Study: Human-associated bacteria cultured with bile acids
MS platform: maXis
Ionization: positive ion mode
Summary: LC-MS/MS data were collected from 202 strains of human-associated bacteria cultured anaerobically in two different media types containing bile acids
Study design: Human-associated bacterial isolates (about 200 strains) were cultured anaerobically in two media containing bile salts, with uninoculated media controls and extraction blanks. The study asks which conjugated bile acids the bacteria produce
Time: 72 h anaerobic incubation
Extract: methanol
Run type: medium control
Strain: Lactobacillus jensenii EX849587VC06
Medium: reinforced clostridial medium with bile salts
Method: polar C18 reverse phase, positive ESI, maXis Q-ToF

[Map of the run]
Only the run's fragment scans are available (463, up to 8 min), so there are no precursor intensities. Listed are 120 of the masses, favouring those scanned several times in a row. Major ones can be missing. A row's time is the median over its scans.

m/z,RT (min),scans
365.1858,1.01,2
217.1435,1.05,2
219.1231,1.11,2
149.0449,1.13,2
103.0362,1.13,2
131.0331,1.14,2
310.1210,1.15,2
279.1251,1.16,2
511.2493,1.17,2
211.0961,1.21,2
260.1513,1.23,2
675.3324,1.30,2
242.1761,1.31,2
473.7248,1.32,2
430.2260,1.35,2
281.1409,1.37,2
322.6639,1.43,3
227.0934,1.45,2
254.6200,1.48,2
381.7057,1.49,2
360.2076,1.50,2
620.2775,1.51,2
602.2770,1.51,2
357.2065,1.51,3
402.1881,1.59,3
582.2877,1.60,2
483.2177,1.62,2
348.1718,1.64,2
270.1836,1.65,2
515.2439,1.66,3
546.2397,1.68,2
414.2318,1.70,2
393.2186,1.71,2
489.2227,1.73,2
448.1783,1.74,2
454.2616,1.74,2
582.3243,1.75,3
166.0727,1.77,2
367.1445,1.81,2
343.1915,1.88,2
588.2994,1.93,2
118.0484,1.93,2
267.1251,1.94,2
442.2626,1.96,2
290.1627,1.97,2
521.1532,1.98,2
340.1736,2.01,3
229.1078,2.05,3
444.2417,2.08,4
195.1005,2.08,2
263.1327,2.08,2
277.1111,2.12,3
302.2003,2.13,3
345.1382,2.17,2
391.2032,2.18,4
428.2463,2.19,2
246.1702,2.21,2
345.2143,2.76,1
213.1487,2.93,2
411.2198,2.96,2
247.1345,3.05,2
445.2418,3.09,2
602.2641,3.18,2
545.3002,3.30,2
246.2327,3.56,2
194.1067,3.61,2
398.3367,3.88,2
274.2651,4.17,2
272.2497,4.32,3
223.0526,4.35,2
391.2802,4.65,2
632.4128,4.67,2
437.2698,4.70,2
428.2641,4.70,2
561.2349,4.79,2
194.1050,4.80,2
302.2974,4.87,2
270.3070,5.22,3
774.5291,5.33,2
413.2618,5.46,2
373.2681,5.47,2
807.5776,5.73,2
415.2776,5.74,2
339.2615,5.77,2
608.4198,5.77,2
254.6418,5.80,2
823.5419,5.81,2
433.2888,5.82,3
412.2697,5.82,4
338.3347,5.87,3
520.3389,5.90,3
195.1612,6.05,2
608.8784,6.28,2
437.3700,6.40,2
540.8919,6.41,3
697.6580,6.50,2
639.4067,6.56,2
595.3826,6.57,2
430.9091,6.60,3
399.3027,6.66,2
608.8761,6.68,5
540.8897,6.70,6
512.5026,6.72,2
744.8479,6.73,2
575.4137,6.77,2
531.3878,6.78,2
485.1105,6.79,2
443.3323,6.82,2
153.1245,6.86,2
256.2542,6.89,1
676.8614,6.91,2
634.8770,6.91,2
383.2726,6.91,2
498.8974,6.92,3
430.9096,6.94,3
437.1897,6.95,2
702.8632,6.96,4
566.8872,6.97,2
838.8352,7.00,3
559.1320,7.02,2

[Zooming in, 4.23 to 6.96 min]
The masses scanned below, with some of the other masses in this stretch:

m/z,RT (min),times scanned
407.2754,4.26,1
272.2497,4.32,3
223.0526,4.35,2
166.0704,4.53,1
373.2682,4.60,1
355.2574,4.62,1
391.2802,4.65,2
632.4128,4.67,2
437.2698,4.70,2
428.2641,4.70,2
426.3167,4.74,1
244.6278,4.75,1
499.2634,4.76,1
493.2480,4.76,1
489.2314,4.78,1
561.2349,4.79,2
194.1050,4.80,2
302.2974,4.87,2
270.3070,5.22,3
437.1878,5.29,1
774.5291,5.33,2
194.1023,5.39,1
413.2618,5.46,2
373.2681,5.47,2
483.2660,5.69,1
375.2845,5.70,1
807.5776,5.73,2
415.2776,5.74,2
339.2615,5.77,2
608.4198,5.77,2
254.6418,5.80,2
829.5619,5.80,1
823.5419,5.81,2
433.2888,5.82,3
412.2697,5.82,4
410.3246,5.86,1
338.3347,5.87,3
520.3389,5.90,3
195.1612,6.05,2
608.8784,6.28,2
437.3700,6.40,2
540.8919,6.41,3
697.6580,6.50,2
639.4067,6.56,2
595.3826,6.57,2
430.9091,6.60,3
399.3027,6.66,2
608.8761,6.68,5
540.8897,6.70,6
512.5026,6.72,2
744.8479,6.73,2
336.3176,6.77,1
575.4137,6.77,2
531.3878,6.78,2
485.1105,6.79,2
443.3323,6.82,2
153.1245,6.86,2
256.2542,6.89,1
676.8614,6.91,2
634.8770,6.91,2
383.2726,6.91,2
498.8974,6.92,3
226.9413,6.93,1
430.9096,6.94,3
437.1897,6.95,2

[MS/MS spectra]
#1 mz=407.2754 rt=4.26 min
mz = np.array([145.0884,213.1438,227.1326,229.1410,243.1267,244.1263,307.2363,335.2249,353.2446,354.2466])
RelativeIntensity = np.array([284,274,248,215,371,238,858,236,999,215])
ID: Neutral losses: 3 H2O to 353.2446.

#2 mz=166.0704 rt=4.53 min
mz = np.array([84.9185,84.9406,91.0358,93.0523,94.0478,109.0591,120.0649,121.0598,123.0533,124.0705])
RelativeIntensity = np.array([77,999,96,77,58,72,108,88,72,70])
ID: Neutral losses: CH2O2 to 120.0649. By mass alone: 120.0649 C4H10NO3+.

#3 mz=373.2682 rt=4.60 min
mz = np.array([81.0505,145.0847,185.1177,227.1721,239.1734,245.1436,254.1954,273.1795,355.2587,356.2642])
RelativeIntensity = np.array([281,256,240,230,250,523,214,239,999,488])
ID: Neutral losses: H2O to 355.2587.

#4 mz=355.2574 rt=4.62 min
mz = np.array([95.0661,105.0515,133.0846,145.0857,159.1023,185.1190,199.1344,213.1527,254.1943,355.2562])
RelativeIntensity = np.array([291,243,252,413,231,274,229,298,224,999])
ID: By mass alone: 159.1023 C8H15O3+.

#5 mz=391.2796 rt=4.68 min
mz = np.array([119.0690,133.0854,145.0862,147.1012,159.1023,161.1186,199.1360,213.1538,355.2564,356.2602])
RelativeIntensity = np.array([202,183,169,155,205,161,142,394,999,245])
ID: By mass alone: 159.1023 C8H15O3+, 145.0862 C7H13O3+.

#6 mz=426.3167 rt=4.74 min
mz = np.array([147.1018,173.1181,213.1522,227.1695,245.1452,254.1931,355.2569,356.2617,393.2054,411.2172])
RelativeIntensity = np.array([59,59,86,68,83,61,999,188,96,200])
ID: By mass alone: 173.1181 C9H17O3+, 147.1018 C7H15O3+.

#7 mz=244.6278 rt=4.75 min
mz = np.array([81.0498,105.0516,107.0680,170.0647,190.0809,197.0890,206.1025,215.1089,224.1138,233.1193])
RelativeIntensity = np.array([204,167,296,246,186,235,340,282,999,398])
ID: Not annotated.

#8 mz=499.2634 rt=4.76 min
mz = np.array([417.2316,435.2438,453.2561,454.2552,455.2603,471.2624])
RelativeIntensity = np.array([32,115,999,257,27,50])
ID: Ion formula probably C27H40NaO7+. A better scan would help confirm this.

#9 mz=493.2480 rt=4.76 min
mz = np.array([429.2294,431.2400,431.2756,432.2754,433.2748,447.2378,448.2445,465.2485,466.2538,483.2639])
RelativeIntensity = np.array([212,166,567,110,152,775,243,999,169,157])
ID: Ion formula probably C27H33N4O5+. A better scan would help confirm this. (p = 0.67).
Fragment ions: 429.2294 C26H29N4O2+ (CH2O2 + H2O lost); 447.2378 C26H31N4O3+ (CH2O2 lost); 448.2445 C26H32N4O3+•; 465.2485 C26H33N4O4+ (CO lost)

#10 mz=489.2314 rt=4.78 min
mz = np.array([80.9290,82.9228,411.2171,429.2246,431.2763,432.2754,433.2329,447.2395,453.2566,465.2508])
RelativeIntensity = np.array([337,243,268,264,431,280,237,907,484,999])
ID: Neutral losses: HCl to 453.2566.

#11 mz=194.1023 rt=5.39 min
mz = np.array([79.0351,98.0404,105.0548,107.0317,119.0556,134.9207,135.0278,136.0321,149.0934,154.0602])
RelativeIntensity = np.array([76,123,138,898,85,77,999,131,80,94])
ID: Neutral losses: C3H9N to 135.0278. By mass alone: 105.0548 C4H9O3+.

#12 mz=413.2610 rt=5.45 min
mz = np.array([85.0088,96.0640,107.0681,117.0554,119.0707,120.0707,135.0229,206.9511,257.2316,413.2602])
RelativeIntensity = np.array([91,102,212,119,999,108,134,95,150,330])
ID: By mass alone: 119.0707 C5H11O3+, 117.0554 C5H9O3+.

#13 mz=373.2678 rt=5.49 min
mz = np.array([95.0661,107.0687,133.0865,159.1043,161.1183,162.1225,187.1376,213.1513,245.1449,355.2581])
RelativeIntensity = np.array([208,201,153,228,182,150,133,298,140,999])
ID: Ion formula probably C19H37N2O5+. A better scan would help confirm this.

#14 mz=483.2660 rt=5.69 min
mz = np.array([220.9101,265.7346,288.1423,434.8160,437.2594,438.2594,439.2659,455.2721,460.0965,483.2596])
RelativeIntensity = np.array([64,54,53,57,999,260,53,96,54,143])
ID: Formula candidates: C28H39N2O3S+ 0.13. Neutral losses: CH2O2 to 437.2594.

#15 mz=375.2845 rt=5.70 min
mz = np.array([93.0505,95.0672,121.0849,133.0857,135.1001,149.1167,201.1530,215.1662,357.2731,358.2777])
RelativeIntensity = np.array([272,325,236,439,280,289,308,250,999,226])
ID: Neutral losses: H2O to 357.2731. By mass alone: 149.1167 C7H17O3+.

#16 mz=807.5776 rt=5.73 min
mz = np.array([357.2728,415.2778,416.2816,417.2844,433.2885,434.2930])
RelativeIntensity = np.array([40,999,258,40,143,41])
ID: Ion formula probably C48H80NaO8+. A better scan would help confirm this.

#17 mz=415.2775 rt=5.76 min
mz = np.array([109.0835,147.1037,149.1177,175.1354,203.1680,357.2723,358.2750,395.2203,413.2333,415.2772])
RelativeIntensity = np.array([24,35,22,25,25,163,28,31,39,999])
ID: By mass alone: 149.1177 C7H17O3+.

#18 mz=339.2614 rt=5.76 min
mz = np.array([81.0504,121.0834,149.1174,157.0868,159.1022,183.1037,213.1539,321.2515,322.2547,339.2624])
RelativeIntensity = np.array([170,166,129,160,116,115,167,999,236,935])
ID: Neutral losses: H2O to 321.2515. By mass alone: 159.1022 C8H15O3+, 149.1174 C7H17O3+.

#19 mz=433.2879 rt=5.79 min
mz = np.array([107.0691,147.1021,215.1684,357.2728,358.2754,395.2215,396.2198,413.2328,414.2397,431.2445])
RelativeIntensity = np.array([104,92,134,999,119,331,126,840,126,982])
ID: By mass alone: 147.1021 C7H15O3+.

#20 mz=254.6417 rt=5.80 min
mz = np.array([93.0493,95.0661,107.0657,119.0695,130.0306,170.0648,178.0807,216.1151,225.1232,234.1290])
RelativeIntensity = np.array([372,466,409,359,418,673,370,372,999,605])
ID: Not annotated.

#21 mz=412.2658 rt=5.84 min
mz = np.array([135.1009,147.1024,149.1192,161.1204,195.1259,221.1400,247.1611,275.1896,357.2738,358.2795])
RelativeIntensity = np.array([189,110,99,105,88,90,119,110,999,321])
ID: By mass alone: 147.1024 C7H15O3+, 135.1009 C6H15O3+.

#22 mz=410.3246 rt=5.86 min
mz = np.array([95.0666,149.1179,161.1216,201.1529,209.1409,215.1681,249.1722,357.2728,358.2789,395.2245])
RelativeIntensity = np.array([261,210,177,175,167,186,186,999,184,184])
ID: Ion formula probably C24H44NO4+. A better scan would help confirm this. Much of the strong signal is not assigned to this ion.

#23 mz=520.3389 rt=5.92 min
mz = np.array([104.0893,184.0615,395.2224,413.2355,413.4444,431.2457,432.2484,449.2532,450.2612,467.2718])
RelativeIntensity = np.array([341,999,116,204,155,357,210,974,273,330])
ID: Tentatively the lipid LPC 18:2 (C26H50NO7P, [M+H]+). A better scan would help confirm this. (p = 0.59).
Fragment ions: 184.0615 C8H10NO4+; 432.2484 C21H39NO6P+ (C5H12O lost); 450.2612 C21H41NO7P+ (C5H10 lost)

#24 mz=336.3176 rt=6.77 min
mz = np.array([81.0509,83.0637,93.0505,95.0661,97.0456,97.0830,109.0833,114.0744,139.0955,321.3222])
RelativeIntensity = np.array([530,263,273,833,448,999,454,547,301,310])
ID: Not annotated.

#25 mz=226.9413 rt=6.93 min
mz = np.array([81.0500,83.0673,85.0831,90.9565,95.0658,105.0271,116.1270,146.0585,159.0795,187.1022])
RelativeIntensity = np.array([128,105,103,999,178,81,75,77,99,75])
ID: Ion formula probably C8HCl2N2O2+. A better scan would help confirm this. Much of the strong signal is not assigned to this ion.

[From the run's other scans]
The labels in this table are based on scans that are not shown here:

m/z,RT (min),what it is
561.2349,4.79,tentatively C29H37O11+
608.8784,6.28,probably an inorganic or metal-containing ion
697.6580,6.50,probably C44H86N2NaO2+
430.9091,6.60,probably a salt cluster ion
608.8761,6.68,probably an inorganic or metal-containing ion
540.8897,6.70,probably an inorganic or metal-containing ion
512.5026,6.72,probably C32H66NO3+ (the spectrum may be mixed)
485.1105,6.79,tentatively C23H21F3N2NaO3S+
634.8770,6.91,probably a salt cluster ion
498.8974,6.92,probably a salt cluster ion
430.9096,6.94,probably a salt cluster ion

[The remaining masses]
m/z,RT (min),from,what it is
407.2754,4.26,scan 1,unlabelled
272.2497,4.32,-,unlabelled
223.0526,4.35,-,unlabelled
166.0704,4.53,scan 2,unlabelled
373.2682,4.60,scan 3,unlabelled
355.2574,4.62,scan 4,unlabelled
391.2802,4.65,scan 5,unlabelled
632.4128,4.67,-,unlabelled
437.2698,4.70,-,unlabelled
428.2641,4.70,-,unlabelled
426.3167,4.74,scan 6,unlabelled
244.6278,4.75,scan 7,unlabelled
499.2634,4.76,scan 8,tentatively C27H40NaO7+
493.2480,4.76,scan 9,tentatively C27H33N4O5+
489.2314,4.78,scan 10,unlabelled
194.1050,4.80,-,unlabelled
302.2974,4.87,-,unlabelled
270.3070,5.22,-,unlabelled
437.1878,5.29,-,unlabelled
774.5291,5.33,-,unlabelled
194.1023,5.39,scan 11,unlabelled
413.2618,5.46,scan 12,unlabelled
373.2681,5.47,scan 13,tentatively C19H37N2O5+
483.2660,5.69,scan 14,unlabelled
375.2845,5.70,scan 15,unlabelled
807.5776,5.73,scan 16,tentatively C48H80NaO8+
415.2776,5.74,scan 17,unlabelled
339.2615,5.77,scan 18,unlabelled
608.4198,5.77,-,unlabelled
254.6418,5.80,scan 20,unlabelled
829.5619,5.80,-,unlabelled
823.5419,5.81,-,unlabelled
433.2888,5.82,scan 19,unlabelled
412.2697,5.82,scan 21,unlabelled
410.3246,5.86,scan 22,tentatively C24H44NO4+ (the spectrum may be mixed)
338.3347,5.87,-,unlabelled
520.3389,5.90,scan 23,"tentatively LPC 18:2, C26H50NO7P [M+H]+"
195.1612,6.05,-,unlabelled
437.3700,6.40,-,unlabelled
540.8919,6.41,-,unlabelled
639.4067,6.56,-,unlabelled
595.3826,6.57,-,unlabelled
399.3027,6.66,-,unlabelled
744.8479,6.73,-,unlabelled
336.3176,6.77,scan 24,unlabelled
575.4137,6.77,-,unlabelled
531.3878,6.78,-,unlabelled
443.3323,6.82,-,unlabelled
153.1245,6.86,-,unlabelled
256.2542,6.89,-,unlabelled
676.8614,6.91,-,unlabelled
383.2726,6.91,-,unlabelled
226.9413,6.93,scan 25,tentatively C8HCl2N2O2+ (the spectrum may be mixed)
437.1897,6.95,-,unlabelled